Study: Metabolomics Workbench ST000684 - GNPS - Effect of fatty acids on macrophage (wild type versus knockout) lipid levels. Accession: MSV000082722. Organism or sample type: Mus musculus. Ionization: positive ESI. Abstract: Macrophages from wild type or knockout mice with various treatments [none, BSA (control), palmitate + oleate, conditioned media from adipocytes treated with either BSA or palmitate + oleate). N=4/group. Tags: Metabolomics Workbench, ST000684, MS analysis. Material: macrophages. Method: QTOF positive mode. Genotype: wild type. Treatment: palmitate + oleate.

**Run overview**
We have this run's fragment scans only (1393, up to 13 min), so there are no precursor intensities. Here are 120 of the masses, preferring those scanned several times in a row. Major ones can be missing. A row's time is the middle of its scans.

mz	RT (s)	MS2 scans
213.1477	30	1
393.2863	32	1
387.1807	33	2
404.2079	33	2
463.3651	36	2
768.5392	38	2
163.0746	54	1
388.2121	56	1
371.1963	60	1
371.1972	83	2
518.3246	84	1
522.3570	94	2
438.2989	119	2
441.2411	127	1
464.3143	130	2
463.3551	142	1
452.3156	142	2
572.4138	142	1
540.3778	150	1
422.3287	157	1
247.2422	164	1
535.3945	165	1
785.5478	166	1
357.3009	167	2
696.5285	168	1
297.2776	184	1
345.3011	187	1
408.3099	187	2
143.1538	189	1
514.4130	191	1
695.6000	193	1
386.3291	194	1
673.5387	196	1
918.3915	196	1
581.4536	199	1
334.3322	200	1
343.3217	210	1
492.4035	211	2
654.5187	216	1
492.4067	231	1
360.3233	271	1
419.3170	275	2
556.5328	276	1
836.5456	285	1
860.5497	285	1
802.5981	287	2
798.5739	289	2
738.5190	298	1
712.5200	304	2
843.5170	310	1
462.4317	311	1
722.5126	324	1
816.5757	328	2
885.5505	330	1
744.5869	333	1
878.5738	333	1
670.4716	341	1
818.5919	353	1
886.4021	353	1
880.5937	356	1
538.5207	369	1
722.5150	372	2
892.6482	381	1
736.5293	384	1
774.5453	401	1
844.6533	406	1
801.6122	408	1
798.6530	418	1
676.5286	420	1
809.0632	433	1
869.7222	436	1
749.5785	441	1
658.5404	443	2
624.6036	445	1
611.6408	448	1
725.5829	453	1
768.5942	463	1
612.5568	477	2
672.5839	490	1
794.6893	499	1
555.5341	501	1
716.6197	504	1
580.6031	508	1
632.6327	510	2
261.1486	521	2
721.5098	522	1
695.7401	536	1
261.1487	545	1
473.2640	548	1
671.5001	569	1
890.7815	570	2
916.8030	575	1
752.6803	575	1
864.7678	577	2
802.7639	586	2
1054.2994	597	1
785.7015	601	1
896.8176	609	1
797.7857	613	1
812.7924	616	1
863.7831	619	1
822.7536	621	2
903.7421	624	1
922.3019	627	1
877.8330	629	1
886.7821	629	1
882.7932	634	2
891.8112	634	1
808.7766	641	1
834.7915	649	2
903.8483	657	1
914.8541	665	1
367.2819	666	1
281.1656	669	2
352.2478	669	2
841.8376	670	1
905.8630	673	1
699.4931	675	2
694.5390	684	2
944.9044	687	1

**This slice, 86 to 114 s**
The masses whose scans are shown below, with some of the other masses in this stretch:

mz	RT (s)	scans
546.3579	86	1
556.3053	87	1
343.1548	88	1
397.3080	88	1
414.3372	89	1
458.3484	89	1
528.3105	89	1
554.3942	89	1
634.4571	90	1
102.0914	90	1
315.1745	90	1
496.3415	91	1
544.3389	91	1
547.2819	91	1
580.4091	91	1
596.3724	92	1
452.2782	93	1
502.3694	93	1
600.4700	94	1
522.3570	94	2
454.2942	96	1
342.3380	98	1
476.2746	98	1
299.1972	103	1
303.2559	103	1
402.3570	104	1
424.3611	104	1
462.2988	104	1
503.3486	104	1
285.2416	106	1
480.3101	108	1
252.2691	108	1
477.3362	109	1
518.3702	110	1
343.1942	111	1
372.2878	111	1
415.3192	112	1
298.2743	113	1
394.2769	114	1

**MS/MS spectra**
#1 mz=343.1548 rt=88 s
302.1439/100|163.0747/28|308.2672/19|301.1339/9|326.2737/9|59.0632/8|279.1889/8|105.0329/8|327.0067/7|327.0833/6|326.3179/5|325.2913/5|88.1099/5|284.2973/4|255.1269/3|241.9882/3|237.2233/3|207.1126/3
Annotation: Best ion formula, uncertain: C20H23O5+. Another ion of the same compound would help confirm this. Much of the strong signal is not assigned to this ion.

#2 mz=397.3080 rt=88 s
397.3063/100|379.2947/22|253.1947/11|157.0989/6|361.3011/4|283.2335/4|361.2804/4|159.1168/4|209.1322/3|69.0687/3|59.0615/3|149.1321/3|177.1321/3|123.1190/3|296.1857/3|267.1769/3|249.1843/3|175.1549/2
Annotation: Tentative formulas, best first: C22H41N2O4+, score 0.45. Low-mass fragments fit 159.1168 C12H15+, 149.1321 C11H17+.

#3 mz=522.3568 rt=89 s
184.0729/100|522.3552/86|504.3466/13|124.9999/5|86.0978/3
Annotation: Ion formula C26H53NO7P+; adduct and structure open. Confidence 1.00. Likely class: Glycerophospholipids.
Peak assignments: 124.9999 C2H6O4P+; 184.0729 C5H15NO4P+; 504.3466 C26H51NO6P+ (loss of H2O); 522.3552 C26H53NO7P+ precursor

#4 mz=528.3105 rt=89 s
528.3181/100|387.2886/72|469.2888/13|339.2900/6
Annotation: [M+H]+ of LPE 22:5, C27H46NO7P (rule-based lipid annotation).
Peak assignments: 339.2900 C21H39O3+; 387.2886 C25H39O3+

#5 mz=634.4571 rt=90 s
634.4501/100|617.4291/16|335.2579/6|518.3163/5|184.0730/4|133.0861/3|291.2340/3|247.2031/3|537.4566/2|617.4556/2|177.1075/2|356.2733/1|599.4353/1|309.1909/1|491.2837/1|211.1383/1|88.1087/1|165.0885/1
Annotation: Best ion formula, uncertain: C33H64NO10+. This scan alone may not settle the call. Confidence 0.50.
Possible structures for C33H60O10 [M+NH4]+ (probability): Nonoxynol-9, CCCCCCCCCc1ccc(OCCOCCOCCOCCOCCOCCOCCOCCOCCO)cc1 29%; CCC(C)CCC(CC)c1ccc(OCCOCCOCCOCCOCCOCCOCCOCCOCCO)cc1 3%; CCC(C)CC(C)(CC)c1ccc(OCCOCCOCCOCCOCCOCCOCCOCCOCCO)cc1 3%; other 65%
Peak assignments: 133.0861 C6H13O3+; 309.1909 C14H29O7+; 335.2579 C21H35O3+; 491.2837 C24H43O10+; 617.4291 C33H61O10+ (loss of NH3); 634.4501 C33H64NO10+ precursor

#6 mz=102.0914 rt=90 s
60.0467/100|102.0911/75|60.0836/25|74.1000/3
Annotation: Best ion formula, uncertain: C5H12NO+.

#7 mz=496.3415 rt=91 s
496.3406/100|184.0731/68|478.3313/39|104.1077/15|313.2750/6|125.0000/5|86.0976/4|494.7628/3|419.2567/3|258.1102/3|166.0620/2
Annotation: Fragments are those of a lysophosphatidylcholine. Mass fits LPC 16:0, C24H50NO7P, as [M+H]+. The spectrum gives chain length, not branching or attachment site.
Peak assignments: 104.1077 C5H14NO+; 125.0000 C2H6O4P+; 184.0731 C5H15NO4P+; 313.2750 C19H37O3+; 478.3313 C24H49NO6P+ (loss of H2O); 496.3406 C24H51NO7P+ precursor

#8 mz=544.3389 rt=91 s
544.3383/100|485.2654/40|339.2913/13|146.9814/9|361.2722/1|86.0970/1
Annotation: Ion C26H52NNaO7P+, likely [M+Na]+ of C26H52NO7P; structure open. Confidence 0.98. Likely class: Glycerophospholipids.
Peak assignments: 146.9814 C2H5NaO4P+; 339.2913 C21H39O3+; 485.2654 C23H43NaO7P+ (loss of C3H9N); 544.3383 C26H52NNaO7P+ precursor

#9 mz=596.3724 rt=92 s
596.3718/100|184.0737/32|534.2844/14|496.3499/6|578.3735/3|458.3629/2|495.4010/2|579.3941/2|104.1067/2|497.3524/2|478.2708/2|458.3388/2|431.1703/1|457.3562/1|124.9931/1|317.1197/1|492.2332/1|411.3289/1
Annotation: LPC 24:6, C32H54NO7P, [M+H]+; lysophosphatidylcholine by its class-specific fragments. The chain is known only by its carbons and double bonds.
Peak assignments: 104.1067 C5H14NO+; 184.0737 C5H15NO4P+; 458.3388 C25H49NO4P+; 458.3629 C29H48NO3+; 478.2708 C26H41NO5P+; 596.3718 C32H55NO7P+ precursor

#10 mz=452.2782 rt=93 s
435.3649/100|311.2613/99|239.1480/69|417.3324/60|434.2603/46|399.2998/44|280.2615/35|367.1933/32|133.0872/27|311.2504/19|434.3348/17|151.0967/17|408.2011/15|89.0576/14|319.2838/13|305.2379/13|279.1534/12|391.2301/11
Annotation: No confident match or formula.

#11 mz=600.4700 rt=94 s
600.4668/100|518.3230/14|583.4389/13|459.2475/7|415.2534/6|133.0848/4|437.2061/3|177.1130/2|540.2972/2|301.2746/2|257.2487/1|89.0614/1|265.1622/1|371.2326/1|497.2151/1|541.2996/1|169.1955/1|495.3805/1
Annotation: Ion formula C30H66NO10+; adduct and structure open. This scan alone may not settle the call.

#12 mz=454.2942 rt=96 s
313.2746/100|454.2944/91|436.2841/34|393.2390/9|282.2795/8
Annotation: Level 3: LPE 16:0 | C21H44NO7P | [M+H]+. Branching and the place of the chain on the backbone are not determined.
Peak assignments: 282.2795 C18H36NO+; 313.2746 C19H37O3+; 393.2390 C19H38O6P+ (loss of C2H7NO); 436.2841 C21H43NO6P+ (loss of H2O); 454.2944 C21H45NO7P+ precursor

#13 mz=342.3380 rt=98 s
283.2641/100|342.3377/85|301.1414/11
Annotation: [M]+ of C21H44NO2; a weak lead is hexadecanoylcholine, CCCCCCCCCCCCCCCC(=O)OCC[N+](C)(C)C or something close to it. Confidence 0.53.
Peak assignments: 283.2641 C18H35O2+ (loss of C3H9N); 342.3377 C21H44NO2+ precursor

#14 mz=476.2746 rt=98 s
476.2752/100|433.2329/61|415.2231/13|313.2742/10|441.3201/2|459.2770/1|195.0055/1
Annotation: Comes out with scan 12, and the two masses fit one molecule, C21H44NO7P, as [M+H]+ there and [M+Na]+ here. C21H44NO7P, seen as [M+Na]+: LPE 16:0.
Peak assignments: 313.2742 C19H37O3+; 415.2231 C19H37NaO6P+ (loss of C2H7NO); 433.2329 C19H39NaO7P+ (loss of C2H5N); 476.2752 C21H44NNaO7P+ precursor

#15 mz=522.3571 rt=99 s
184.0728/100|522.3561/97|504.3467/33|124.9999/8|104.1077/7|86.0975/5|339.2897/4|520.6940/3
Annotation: Elutes with scan 8, and the two masses fit one molecule, C26H52NO7P, as [M+Na]+ there and [M+H]+ here. Fragments are those of a lysophosphatidylcholine. Mass fits LPC 18:1, C26H52NO7P, as [M+H]+.
Peak assignments: 104.1077 C5H14NO+; 124.9999 C2H6O4P+; 184.0728 C5H15NO4P+; 504.3467 C26H51NO6P+ (loss of H2O); 522.3561 C26H53NO7P+ precursor

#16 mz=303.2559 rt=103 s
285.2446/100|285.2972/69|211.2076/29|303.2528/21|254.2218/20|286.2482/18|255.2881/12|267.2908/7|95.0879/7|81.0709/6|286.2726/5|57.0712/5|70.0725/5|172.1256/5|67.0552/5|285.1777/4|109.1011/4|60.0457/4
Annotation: Neutral losses: H2O to 285.2446. Low-mass fragments fit 81.0709 C6H9+.

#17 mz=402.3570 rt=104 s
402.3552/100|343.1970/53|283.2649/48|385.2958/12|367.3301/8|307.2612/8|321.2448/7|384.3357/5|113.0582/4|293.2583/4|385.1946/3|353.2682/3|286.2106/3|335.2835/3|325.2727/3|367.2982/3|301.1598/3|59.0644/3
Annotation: Best ion formula, uncertain: C23H48NO4+. This scan alone may not settle the call.

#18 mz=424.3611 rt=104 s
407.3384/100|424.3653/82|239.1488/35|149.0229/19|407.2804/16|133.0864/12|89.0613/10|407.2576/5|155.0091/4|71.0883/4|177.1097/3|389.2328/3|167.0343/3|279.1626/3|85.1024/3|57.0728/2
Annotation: [M+NH4]+ of C22H46O6; a weak lead is Laureth-5, CCCCCCCCCCCCOCCOCCOCCOCCOCCO or something close to it. This scan alone may not settle the call. Confidence 0.65.
Peak assignments: 239.1488 C10H23O6+; 407.3384 C22H47O6+ (loss of NH3); 424.3653 C22H50NO6+ precursor

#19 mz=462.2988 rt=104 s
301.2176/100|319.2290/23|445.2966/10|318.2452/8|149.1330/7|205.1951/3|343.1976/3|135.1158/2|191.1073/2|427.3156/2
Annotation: Tentatively the lipid LPE 18:1 (C23H46NO7P, [M+H-H2O]+). Another ion of the same compound would help confirm this. Confidence 0.55.
Peak assignments: 149.1330 C11H17+; 301.2176 C20H29O2+

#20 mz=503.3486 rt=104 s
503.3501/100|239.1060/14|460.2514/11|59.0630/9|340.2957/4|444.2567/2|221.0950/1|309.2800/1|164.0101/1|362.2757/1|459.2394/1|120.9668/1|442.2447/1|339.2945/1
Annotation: Best ion formula, uncertain: C29H47N2O5+. Another ion of the same compound would help confirm this.

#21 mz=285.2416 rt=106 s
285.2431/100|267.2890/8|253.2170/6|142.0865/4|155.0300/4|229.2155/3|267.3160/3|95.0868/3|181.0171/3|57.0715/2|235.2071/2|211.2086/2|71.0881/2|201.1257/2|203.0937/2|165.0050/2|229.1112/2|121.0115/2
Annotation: Best ion formula, uncertain: C17H33O3+. This scan alone may not settle the call.

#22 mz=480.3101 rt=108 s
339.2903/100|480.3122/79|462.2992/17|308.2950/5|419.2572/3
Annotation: LPE 18:1, C23H46NO7P, [M+H]+; lysophosphatidylethanolamine by its class-specific fragments.
Peak assignments: 308.2950 C20H38NO+; 339.2903 C21H39O3+; 462.2992 C23H45NO6P+ (loss of H2O); 480.3122 C23H47NO7P+ precursor

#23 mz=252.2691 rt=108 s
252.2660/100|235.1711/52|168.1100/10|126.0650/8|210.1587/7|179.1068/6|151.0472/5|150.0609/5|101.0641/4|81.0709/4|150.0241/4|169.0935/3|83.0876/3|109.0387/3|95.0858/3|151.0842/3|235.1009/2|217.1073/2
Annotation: Low-mass fragments fit 95.0858 C7H11+, 81.0709 C6H9+.

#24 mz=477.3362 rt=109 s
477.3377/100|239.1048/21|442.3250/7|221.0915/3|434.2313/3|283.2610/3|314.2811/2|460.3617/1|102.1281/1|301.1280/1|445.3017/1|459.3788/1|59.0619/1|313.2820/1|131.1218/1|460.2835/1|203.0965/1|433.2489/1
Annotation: Best ion formula, uncertain: C24H49N2O5S+. Confidence 0.56.
Possible structures for C24H48N2O5S [M+H]+ (probability): CCCCCCCCCCCCCCCC(=O)OCCN1CCN(CCS(=O)(=O)O)CC1 (in silico) 13%; other 87%
Peak assignments: 102.1281 C6H16N+; 239.1048 C8H19N2O4S+; 477.3377 C24H49N2O5S+ precursor

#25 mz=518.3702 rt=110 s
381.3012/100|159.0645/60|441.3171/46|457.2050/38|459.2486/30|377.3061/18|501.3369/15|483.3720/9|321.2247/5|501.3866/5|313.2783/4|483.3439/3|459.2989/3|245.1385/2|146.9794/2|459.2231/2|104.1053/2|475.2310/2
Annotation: Ion C27H52NO8+, likely [M+NH4]+ of C27H48O8; structure open. This scan alone may not settle the call. Confidence 0.81.
Possible structures for C27H48O8 [M+NH4]+ (probability): 2,3-diacetyloxypropyl 12-acetyloxyoctadecanoate, CCCCCCC(CCCCCCCCCCC(=O)OCC(COC(C)=O)OC(C)=O)OC(C)=O 14%; 2,3-diacetyloxypropyl 9-acetyloxyoctadecanoate, CCCCCCCCCC(CCCCCCCC(=O)OCC(COC(C)=O)OC(C)=O)OC(C)=O 10%; 2,3-diacetyloxypropyl 10-acetyloxyoctadecanoate, CCCCCCCCC(CCCCCCCCC(=O)OCC(COC(C)=O)OC(C)=O)OC(C)=O 7%; 1,3-diacetyloxypropan-2-yl 9-acetyloxyoctadecanoate, CCCCCCCCCC(CCCCCCCC(=O)OC(COC(C)=O)COC(C)=O)OC(C)=O 6%; 1,3-diacetyloxypropan-2-yl 12-acetyloxyoctadecanoate, CCCCCCC(CCCCCCCCCCC(=O)OC(COC(C)=O)COC(C)=O)OC(C)=O 6%; other 57%
Peak assignments: 159.0645 C7H11O4+; 377.3061 C24H41O3+; 381.3012 C23H41O4+

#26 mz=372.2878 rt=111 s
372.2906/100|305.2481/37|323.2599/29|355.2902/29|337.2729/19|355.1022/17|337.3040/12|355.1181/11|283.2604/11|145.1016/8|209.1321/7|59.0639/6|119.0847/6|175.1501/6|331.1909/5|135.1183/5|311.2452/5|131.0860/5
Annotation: Best ion formula, uncertain: C24H38NO2+. This scan alone may not settle the call.

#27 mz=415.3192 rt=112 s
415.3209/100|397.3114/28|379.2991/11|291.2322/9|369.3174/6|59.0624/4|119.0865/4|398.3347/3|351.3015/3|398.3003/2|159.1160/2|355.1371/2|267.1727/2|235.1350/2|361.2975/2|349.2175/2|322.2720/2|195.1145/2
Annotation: Best ion formula, uncertain: C27H43O3+. Confidence 0.67.
Possible structures for C27H42O3 [M+H]+ (probability): CCC1(C)CCCC2(C)C1CCC1(C)C2CC(O)C2(C)C3=C(CCC12)C(C)OC3=O 16%; other 84%
Peak assignments: 119.0865 C9H11+; 159.1160 C12H15+; 291.2322 C19H31O2+; 369.3174 C26H41O+ (loss of CH2O2); 379.2991 C27H39O+ (loss of 2 H2O); 397.3114 C27H41O2+ (loss of H2O); 415.3209 C27H43O3+ precursor

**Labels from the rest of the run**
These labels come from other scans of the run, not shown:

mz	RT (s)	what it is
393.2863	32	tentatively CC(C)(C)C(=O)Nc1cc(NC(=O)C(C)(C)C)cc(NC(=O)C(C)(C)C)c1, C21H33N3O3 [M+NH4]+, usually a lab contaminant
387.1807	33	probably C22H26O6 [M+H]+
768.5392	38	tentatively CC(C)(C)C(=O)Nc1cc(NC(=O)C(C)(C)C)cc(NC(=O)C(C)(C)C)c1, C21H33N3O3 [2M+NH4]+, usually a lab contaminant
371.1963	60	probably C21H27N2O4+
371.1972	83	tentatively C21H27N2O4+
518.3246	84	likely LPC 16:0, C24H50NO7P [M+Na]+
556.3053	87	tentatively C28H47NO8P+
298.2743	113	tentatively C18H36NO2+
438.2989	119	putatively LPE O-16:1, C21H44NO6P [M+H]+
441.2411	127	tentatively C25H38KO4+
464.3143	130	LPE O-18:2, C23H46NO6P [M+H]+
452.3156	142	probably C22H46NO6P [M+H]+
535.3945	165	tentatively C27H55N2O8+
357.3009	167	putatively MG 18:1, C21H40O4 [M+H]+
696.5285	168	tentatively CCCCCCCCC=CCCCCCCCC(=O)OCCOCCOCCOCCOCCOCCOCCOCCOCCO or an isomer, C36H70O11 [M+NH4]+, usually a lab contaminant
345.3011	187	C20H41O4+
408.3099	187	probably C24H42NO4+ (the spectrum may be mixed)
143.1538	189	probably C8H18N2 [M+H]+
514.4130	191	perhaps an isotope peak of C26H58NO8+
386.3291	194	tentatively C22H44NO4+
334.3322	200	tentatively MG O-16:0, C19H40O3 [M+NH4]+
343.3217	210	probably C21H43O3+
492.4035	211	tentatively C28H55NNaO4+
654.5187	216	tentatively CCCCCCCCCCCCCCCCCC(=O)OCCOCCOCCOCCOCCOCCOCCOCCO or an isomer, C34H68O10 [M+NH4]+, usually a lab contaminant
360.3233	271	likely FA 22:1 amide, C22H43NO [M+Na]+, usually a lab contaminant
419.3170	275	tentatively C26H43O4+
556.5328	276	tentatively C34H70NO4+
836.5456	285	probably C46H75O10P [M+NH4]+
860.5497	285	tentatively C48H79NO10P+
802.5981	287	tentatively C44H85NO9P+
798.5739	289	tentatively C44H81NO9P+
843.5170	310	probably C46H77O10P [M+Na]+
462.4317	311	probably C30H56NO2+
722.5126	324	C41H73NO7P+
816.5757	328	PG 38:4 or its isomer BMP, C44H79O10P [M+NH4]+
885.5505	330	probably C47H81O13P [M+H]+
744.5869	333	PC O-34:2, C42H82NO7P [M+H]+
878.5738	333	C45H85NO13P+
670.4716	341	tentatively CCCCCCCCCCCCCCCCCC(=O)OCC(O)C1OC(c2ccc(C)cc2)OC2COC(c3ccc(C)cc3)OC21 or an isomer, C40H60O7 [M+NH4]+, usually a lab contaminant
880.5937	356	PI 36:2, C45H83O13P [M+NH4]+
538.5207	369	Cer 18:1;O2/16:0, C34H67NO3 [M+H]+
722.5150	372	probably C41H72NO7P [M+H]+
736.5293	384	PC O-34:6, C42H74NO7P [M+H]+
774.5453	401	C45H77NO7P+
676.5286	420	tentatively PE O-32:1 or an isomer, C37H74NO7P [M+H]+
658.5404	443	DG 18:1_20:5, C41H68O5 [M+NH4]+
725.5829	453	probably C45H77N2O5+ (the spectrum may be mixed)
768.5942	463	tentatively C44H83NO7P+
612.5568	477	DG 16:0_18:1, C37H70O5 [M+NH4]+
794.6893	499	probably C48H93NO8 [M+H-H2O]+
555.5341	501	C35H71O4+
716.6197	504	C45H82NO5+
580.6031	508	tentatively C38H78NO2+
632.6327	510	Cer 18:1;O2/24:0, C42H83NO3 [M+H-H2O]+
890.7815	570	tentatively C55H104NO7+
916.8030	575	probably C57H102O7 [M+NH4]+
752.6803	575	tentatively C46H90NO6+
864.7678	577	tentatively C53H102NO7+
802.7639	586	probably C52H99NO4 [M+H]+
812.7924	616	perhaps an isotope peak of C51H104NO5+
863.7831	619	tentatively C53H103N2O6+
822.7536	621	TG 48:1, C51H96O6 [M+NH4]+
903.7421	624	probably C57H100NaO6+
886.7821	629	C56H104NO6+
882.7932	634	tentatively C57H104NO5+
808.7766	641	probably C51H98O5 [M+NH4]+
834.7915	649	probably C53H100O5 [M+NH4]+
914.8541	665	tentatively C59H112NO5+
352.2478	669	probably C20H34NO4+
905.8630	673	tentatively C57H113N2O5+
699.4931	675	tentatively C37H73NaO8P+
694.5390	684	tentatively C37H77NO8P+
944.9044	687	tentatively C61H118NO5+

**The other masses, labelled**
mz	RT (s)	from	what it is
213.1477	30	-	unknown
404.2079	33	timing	probably [M+NH4]+ of the molecule that gives 387.1807 (C22H26O6)
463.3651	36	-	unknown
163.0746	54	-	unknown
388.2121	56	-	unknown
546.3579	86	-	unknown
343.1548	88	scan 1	tentatively C20H23O5+ (the spectrum may be mixed)
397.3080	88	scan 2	unknown
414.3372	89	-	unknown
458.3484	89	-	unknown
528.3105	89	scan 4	LPE 22:5, C27H46NO7P [M+H]+
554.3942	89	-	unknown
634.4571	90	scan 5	tentatively C33H64NO10+
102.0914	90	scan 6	tentatively C5H12NO+
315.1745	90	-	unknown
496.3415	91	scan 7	LPC 16:0, C24H50NO7P [M+H]+
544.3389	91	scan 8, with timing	probably [M+Na]+ of the molecule that gives 522.3570 (LPC 18:1)
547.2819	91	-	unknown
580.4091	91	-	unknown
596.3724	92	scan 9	LPC 24:6, C32H54NO7P [M+H]+
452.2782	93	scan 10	unknown
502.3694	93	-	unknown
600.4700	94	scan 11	probably C30H66NO10+
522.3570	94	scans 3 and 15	LPC 18:1, C26H52NO7P [M+H]+
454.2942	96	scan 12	LPE 16:0, C21H44NO7P [M+H]+
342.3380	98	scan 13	tentatively hexadecanoylcholine or an isomer, C21H44NO2 [M]+
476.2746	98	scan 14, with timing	probably [M+Na]+ of the molecule that gives 454.2942 (LPE 16:0)
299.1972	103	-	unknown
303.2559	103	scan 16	unknown
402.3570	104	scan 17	tentatively C23H48NO4+
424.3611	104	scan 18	tentatively Laureth-5 or an isomer, C22H46O6 [M+NH4]+, usually a lab contaminant
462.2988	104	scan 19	tentatively LPE 18:1, C23H46NO7P [M+H-H2O]+
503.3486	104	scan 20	tentatively C29H47N2O5+
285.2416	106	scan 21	tentatively C17H33O3+
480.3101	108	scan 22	LPE 18:1, C23H46NO7P [M+H]+
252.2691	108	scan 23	unknown
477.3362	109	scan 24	tentatively C24H49N2O5S+
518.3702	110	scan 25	probably C27H48O8 [M+NH4]+
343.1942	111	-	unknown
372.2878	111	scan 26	tentatively C24H38NO2+
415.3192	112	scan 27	tentatively C27H43O3+
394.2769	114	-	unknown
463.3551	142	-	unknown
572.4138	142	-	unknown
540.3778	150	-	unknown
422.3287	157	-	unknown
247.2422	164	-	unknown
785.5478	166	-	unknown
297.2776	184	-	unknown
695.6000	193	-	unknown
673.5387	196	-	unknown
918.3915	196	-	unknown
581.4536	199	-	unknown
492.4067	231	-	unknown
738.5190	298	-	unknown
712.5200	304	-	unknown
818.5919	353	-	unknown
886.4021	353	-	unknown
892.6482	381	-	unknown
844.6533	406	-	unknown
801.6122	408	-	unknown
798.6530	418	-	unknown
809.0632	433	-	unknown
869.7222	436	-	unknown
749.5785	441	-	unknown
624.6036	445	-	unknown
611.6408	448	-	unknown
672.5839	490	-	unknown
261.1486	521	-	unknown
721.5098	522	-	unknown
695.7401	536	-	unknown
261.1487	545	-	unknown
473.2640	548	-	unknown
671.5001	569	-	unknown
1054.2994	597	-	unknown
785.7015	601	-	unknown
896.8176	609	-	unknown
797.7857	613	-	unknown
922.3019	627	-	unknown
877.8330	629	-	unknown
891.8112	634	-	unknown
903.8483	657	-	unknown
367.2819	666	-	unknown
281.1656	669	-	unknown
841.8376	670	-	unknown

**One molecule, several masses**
- At 33 s, 2 masses probably come from one molecule, C22H26O6: 387.1807 [M+H]+ and 404.2079 [M+NH4]+.
- At 94 s, 2 masses probably come from one molecule, LPC 18:1 (C26H52NO7P): 522.3570 [M+H]+ and 544.3389 [M+Na]+.
- At 96 s, 2 masses probably come from one molecule, LPE 16:0 (C21H44NO7P): 454.2942 [M+H]+ and 476.2746 [M+Na]+.